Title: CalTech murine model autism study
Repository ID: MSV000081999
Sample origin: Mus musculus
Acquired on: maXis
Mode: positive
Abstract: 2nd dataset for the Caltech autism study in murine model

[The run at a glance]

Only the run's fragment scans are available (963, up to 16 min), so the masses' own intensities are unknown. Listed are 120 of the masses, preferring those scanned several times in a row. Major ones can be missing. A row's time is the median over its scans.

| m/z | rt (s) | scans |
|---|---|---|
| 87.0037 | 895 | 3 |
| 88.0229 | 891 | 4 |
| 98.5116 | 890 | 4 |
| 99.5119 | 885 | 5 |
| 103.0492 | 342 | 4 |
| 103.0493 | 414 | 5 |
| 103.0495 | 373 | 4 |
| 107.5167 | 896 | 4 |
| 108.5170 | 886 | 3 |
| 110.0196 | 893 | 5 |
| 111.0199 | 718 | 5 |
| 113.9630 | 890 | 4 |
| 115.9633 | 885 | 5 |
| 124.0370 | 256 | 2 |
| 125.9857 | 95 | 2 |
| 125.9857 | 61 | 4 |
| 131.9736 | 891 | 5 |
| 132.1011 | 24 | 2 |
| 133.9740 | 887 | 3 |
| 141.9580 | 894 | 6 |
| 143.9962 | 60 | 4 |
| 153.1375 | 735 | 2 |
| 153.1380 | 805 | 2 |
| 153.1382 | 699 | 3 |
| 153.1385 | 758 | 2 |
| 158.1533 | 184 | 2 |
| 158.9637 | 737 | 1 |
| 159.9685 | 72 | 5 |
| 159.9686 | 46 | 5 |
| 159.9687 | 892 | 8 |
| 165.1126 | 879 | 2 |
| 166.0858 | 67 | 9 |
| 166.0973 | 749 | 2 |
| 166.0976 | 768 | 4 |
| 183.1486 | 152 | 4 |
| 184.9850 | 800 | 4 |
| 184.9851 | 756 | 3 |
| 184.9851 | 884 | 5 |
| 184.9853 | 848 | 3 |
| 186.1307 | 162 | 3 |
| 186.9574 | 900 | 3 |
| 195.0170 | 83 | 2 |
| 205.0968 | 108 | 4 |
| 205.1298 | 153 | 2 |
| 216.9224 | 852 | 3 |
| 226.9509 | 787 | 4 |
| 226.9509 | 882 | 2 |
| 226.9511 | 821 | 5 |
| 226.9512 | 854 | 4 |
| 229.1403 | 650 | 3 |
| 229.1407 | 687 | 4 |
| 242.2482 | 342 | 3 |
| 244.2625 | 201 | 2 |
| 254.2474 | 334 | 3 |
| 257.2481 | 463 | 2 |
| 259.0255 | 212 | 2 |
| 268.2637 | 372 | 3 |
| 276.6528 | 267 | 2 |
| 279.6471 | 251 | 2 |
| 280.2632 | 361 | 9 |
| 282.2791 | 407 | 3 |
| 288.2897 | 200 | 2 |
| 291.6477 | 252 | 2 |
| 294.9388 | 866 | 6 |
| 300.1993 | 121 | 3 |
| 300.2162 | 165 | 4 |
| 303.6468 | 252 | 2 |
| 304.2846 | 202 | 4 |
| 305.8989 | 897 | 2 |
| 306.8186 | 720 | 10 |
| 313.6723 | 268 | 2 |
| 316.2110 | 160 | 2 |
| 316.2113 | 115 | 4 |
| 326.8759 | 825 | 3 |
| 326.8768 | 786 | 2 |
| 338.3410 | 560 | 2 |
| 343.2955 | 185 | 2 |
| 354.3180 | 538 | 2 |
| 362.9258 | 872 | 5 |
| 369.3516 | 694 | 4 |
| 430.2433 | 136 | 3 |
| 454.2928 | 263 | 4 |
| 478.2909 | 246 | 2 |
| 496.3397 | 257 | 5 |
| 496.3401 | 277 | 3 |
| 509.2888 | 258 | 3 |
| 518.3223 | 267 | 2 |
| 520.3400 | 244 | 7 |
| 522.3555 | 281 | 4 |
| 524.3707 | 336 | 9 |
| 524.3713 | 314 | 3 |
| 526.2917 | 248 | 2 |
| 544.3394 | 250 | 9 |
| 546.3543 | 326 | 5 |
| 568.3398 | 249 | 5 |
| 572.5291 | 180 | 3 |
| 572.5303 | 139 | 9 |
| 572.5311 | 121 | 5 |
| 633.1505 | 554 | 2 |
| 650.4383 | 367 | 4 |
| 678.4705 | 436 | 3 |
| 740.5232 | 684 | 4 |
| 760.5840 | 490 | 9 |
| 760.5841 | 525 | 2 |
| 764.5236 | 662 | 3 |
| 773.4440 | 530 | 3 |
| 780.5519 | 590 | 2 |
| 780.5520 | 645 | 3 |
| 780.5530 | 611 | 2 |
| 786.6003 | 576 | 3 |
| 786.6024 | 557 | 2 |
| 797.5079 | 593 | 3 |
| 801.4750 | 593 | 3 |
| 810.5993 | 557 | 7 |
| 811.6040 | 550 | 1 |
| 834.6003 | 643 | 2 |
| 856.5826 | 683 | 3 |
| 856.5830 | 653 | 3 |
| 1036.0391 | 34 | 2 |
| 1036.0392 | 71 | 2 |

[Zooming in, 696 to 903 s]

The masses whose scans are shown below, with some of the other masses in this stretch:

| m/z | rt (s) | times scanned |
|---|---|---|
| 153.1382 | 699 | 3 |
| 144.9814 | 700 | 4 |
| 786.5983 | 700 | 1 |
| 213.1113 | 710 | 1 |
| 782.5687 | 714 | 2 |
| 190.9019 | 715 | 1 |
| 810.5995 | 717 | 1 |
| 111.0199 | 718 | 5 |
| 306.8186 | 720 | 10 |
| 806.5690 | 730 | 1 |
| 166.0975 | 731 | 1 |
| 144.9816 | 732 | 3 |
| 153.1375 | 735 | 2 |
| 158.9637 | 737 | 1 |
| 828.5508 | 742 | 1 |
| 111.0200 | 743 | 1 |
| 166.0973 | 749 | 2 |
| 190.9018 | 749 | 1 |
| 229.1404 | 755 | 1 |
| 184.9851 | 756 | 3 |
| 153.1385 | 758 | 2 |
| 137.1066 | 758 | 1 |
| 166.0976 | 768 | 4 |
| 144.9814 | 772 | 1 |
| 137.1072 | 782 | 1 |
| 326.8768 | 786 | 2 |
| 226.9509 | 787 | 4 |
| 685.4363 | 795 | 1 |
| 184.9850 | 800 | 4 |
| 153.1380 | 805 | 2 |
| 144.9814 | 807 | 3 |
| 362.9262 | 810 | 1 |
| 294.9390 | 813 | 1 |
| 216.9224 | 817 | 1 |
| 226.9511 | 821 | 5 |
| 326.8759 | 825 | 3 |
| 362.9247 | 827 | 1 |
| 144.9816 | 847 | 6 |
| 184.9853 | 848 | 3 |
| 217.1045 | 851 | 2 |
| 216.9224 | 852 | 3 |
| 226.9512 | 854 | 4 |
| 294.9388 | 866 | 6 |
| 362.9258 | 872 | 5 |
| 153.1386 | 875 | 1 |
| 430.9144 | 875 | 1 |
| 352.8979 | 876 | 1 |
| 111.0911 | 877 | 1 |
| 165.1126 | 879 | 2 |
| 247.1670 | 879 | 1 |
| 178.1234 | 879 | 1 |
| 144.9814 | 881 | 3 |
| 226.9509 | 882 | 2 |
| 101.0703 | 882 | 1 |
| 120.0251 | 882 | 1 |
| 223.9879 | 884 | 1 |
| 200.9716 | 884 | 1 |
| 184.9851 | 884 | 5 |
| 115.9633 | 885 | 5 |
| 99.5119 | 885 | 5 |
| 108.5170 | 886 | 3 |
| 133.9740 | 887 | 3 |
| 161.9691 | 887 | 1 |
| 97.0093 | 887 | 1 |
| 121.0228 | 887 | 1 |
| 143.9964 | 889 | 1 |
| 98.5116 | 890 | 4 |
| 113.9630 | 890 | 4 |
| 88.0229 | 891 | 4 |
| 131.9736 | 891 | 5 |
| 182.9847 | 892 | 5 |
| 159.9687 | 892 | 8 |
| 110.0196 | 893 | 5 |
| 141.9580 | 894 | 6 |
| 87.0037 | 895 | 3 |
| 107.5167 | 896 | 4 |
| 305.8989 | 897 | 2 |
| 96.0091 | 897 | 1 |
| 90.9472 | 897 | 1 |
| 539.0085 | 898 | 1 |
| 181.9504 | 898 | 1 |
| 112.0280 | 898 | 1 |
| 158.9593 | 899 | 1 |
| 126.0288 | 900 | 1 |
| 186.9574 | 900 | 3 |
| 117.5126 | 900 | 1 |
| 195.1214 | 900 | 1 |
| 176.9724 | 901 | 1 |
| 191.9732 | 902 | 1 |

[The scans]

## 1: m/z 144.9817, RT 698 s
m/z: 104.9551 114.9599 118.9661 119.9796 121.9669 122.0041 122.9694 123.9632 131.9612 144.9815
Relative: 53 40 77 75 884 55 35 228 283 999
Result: Likely inorganic or metal-containing ion. (p = 0.80)

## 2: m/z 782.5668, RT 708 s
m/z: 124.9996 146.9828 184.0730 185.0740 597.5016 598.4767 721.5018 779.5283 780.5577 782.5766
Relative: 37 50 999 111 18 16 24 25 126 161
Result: Tentative composition C44H81NO8P+. (p = 0.70).
Annotated peaks: 146.9828 = C4H4O4P+; 184.0730 = C5H15NO4P+; 782.5766 = precursor

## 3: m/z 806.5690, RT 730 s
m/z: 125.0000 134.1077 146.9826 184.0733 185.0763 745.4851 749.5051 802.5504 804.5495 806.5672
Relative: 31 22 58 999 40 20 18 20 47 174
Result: C46H81NO8P+; most likely C46H80NO8P as [M+H]+. No structure assigned. (p = 0.90).
Annotated peaks: 146.9826 = C4H4O4P+; 184.0733 = C5H15NO4P+; 806.5672 = precursor

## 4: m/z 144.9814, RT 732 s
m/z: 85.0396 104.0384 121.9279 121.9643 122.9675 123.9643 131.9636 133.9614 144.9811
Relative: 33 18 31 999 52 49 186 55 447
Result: Likely inorganic or metal-containing ion. (p = 0.80)

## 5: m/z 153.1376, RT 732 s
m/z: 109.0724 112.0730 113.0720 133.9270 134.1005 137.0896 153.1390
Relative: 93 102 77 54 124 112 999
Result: Tentative composition C9H17N2+. A better scan would help confirm this.

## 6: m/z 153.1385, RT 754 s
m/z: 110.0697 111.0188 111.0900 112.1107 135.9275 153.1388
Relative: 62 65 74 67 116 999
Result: Tentative composition C9H17N2+.

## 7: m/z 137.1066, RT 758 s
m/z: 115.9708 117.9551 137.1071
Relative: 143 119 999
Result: Tentative composition C8H13N2+. A better scan would help confirm this.

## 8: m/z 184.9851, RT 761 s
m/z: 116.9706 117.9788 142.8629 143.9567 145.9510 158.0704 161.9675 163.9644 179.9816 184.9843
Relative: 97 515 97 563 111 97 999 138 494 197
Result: Likely inorganic or metal-containing ion. (p = 0.80)

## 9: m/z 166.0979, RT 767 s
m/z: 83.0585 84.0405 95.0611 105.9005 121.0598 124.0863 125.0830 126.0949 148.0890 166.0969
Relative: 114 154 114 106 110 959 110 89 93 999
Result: C8H12N3O+; most likely C8H11N3O as [M+H]+. No structure assigned. A better scan would help confirm this. (p = 0.83).
Ranked candidates for C8H11N3O [M+H]+: N-(2,5-dimethylpyrimidin-4-yl)acetamide, CC(=O)Nc1nc(C)ncc1C (in silico) (6%); CC(=O)Nc1cnc(C)nc1C (in silico) (5%); 1-(4,6-dimethyl-1,3,5-triazin-2-yl)propan-2-one, CC(=O)Cc1nc(C)nc(C)n1 (3%); none of these (86%)
Annotated peaks: 95.0611 = C5H7N2+ (C3H5NO lost); 124.0863 = C6H10N3+ (C2H2O lost); 166.0969 = precursor

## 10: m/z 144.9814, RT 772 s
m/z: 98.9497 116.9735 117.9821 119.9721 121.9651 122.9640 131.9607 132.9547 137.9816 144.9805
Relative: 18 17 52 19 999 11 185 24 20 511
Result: Likely inorganic or metal-containing ion. (p = 0.80)

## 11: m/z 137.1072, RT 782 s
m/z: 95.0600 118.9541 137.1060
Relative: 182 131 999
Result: C8H13N2+; most likely C8H12N2 as [M+H]+. No structure assigned. A better scan would help confirm this. (p = 0.75).
Ranked candidates for C8H12N2 [M+H]+: Cc1cc(N)c(N)cc1C (25%); NCc1cccc(CN)c1 (5%); 2,5-dimethyl-p-phenylenediamine, Cc1cc(N)c(C)cc1N (3%); 4-(2-aminoethyl)aniline, NCCc1ccc(N)cc1 (3%); none of these (64%)
Annotated peaks: 95.0600 = C5H7N2+ (C3H6 lost); 137.1060 = precursor

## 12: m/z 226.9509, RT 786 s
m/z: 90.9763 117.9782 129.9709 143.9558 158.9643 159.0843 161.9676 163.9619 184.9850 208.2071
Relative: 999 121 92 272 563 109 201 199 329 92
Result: Likely salt cluster ion. A better scan would help confirm this. (p = 0.78)

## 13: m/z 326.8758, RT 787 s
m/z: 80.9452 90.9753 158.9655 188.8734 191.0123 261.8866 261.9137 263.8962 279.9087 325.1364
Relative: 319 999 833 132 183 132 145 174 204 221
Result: Likely inorganic or metal-containing ion. A better scan would help confirm this. (p = 0.74)

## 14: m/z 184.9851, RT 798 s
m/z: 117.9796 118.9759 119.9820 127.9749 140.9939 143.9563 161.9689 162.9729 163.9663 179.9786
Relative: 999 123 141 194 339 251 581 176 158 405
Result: Likely inorganic or metal-containing ion. (p = 0.80)

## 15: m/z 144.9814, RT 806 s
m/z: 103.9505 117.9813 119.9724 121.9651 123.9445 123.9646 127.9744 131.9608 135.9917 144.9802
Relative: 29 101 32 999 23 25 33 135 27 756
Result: Likely inorganic or metal-containing ion. (p = 0.80)

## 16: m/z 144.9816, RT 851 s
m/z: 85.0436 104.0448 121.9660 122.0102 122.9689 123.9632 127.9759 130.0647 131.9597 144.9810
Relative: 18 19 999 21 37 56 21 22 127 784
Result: Likely inorganic or metal-containing ion. (p = 0.80)

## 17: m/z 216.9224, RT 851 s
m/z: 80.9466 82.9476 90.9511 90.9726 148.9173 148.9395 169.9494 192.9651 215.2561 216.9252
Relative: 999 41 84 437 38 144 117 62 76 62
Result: Likely salt cluster ion: C2O2ClF3Na3+. (p = 0.97)

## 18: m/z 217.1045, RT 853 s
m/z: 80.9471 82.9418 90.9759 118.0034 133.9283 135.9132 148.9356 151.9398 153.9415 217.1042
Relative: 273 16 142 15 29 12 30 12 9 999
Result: Likely inorganic or metal-containing ion. (p = 0.80)

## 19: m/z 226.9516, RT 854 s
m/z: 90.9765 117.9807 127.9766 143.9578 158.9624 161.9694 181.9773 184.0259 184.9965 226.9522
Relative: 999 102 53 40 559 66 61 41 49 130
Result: Likely salt cluster ion. (p = 0.80)

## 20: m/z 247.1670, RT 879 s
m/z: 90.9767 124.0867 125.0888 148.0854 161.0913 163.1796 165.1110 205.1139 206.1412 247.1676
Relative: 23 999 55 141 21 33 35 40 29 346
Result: Tentative composition C12H19N6+. (p = 0.74).
Annotated peaks: 124.0867 = C6H10N3+; 148.0854 = C8H10N3+ (C4H9N3 lost); 247.1676 = precursor

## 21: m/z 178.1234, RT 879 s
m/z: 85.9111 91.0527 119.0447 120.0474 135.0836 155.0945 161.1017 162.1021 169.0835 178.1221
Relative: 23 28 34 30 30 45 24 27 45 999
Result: Ion formula C11H16NO+; adduct and structure open. A better scan would help confirm this.

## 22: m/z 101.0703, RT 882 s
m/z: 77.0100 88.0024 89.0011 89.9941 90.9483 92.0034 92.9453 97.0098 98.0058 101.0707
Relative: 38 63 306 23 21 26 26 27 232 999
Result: Tentative composition C4H9N2O+. A better scan would help confirm this.

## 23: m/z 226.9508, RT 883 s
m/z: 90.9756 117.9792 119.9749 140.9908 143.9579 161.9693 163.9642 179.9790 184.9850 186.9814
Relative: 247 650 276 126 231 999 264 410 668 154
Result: Likely salt cluster ion. (p = 0.80)

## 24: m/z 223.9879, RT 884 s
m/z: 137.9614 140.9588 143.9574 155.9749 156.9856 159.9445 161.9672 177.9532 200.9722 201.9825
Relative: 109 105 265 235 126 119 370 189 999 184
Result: Likely inorganic or metal-containing ion. A better scan would help confirm this. (p = 0.78)

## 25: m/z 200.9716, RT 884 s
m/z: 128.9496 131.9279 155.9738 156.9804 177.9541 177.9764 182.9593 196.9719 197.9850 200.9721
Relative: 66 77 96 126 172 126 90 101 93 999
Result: Tentative composition C9H3ClNaO2+.

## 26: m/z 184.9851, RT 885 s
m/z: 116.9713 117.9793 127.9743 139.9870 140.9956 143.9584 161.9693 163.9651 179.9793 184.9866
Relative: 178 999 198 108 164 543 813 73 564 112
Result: Likely inorganic or metal-containing ion. (p = 0.80)

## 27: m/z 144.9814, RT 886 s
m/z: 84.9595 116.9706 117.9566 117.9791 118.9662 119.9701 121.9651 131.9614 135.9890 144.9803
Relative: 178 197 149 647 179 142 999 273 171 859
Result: Likely inorganic or metal-containing ion. (p = 0.80)

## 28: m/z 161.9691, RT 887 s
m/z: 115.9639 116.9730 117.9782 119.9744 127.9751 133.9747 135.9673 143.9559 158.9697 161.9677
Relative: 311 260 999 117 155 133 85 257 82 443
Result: Likely inorganic or metal-containing ion. (p = 0.80)

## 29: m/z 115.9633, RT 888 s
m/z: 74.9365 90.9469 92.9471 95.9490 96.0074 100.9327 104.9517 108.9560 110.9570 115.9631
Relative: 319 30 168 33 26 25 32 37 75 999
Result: Likely inorganic or metal-containing ion. (p = 0.80)

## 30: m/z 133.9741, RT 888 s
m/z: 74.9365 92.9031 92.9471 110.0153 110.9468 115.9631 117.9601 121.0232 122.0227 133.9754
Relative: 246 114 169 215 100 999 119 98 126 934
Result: Likely inorganic or metal-containing ion. A better scan would help confirm this. (p = 0.78)

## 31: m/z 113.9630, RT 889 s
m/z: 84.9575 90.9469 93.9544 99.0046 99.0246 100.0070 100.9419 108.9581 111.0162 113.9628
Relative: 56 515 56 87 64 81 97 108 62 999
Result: Likely inorganic or metal-containing ion. (p = 0.80)

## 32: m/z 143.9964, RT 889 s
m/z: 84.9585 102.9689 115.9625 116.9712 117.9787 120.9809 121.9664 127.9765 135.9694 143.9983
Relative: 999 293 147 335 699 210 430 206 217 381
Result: Likely inorganic or metal-containing ion. (p = 0.80)

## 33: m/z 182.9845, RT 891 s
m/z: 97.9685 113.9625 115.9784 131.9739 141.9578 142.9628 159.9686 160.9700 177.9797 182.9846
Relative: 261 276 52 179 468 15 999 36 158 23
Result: Likely inorganic or metal-containing ion. (p = 0.80)

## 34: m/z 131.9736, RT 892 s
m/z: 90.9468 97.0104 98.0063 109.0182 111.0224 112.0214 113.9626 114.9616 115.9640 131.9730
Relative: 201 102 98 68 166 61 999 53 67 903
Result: Likely inorganic or metal-containing ion. (p = 0.80)

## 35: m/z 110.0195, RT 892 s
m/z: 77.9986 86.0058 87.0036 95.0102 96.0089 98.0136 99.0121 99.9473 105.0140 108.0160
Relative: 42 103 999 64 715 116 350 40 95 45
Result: Likely inorganic or metal-containing ion. (p = 0.81)

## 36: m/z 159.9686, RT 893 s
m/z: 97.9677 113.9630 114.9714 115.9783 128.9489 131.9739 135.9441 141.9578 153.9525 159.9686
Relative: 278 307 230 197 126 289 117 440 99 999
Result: Likely inorganic or metal-containing ion. (p = 0.80)

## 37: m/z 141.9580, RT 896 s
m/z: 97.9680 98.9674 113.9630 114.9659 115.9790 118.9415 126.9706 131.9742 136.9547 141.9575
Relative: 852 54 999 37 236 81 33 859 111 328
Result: Likely inorganic or metal-containing ion. (p = 0.80)

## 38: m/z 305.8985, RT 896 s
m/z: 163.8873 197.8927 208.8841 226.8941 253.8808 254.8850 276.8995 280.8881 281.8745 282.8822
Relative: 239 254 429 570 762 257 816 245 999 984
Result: Likely inorganic or metal-containing ion. (p = 0.80)

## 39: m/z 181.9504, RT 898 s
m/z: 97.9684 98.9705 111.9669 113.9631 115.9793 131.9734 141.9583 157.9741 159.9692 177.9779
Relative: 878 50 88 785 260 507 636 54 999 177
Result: Likely inorganic or metal-containing ion. (p = 0.80)

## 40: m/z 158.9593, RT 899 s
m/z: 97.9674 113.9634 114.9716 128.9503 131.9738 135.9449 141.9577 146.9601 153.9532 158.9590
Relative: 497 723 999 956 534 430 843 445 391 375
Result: Likely inorganic or metal-containing ion. (p = 0.80)

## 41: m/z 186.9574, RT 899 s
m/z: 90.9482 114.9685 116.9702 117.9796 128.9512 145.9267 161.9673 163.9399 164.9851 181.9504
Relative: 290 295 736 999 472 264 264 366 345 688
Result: Likely inorganic or metal-containing ion. (p = 0.80)

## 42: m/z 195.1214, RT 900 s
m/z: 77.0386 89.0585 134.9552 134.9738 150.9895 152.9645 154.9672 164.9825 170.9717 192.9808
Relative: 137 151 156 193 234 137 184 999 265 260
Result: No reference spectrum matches. Formula: undetermined.

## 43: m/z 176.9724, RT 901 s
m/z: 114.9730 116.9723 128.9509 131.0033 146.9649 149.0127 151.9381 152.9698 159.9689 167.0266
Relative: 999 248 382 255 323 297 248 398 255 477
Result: Tentative composition CH7O6P2+. A better scan would help confirm this. Much of the strong signal is not assigned to this ion.

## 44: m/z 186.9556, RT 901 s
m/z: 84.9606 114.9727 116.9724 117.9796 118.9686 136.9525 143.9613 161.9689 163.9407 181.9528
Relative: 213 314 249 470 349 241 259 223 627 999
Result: Likely inorganic or metal-containing ion. (p = 0.80)

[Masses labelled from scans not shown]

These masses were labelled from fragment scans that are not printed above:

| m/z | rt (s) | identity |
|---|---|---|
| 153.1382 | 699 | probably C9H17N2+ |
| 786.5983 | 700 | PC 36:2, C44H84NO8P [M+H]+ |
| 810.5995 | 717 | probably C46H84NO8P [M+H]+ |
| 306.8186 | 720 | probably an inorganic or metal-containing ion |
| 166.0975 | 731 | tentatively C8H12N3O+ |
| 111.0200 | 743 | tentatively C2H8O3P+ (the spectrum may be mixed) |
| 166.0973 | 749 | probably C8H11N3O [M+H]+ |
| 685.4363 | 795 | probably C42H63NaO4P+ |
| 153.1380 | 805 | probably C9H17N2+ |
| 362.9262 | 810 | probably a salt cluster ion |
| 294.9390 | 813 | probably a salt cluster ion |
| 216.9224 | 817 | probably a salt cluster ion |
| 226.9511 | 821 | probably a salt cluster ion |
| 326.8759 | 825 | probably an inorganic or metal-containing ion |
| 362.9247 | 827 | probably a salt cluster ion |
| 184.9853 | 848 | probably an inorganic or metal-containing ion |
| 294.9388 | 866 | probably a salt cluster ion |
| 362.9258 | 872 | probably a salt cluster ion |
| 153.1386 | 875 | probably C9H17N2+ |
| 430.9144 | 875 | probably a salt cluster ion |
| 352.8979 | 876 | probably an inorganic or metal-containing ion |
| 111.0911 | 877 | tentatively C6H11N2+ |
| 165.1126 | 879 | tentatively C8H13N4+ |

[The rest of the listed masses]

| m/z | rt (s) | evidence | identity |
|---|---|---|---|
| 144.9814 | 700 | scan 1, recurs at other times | probably an inorganic or metal-containing ion (perhaps background, or a peak's tail) |
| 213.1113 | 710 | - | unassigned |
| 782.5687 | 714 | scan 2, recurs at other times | tentatively C44H81NO8P+ (perhaps background, or a peak's tail) |
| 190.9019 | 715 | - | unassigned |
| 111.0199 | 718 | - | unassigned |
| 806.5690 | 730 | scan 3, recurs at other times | probably C46H80NO8P [M+H]+ (perhaps background, or a peak's tail) |
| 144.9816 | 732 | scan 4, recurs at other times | probably an inorganic or metal-containing ion (perhaps background, or a peak's tail) |
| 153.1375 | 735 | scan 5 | tentatively C9H17N2+ |
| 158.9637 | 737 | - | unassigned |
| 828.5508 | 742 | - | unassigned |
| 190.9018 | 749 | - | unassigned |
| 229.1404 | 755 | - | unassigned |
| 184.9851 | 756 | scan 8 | probably an inorganic or metal-containing ion |
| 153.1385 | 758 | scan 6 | tentatively C9H17N2+ |
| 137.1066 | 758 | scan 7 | tentatively C8H13N2+ |
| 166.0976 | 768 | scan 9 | probably C8H11N3O [M+H]+ |
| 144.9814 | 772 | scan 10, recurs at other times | probably an inorganic or metal-containing ion (perhaps background, or a peak's tail) |
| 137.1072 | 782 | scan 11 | probably C8H12N2 [M+H]+ |
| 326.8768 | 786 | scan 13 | probably an inorganic or metal-containing ion |
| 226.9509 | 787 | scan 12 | probably a salt cluster ion |
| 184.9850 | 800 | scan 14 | probably an inorganic or metal-containing ion |
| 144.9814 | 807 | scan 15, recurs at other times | probably an inorganic or metal-containing ion (perhaps background, or a peak's tail) |
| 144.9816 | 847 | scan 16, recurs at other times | probably an inorganic or metal-containing ion (perhaps background, or a peak's tail) |
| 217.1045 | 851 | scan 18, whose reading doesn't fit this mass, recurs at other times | unassigned (perhaps background, or a peak's tail) |
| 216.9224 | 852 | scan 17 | probably a salt cluster ion |
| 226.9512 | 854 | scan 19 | probably a salt cluster ion |
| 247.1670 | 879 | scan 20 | tentatively C12H19N6+ |
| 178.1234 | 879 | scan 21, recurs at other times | probably C11H16NO+ (perhaps background, or a peak's tail) |
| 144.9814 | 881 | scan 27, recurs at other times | probably an inorganic or metal-containing ion (perhaps background, or a peak's tail) |
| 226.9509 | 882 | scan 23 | probably a salt cluster ion |
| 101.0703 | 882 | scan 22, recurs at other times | tentatively C4H9N2O+ (perhaps background, or a peak's tail) |
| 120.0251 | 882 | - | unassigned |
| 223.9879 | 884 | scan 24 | probably an inorganic or metal-containing ion |
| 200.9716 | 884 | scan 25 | tentatively C9H3ClNaO2+ |
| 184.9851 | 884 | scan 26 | probably an inorganic or metal-containing ion |
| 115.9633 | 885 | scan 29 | probably an inorganic or metal-containing ion |
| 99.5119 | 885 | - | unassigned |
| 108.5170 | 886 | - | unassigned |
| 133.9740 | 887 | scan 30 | probably an inorganic or metal-containing ion |
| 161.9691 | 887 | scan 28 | probably an inorganic or metal-containing ion |
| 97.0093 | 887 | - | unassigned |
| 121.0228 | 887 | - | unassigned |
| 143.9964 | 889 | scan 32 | probably an inorganic or metal-containing ion |
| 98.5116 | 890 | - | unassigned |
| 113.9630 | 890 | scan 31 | probably an inorganic or metal-containing ion |
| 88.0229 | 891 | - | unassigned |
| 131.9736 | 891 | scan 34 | probably an inorganic or metal-containing ion |
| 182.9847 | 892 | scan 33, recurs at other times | probably an inorganic or metal-containing ion (perhaps background, or a peak's tail) |
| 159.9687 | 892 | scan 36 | probably an inorganic or metal-containing ion |
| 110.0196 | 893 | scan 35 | probably an inorganic or metal-containing ion |
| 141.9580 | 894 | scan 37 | probably an inorganic or metal-containing ion |
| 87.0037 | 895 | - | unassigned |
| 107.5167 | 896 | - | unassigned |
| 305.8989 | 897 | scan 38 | probably an inorganic or metal-containing ion |
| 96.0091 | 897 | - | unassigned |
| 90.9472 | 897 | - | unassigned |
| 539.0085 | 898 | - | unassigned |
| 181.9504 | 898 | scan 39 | probably an inorganic or metal-containing ion |
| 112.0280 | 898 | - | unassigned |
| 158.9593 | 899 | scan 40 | probably an inorganic or metal-containing ion |
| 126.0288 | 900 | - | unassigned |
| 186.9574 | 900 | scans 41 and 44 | probably an inorganic or metal-containing ion |
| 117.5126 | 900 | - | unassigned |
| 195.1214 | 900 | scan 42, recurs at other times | unassigned (perhaps background, or a peak's tail) |
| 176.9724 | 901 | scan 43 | tentatively CH7O6P2+ (the spectrum may be mixed) |
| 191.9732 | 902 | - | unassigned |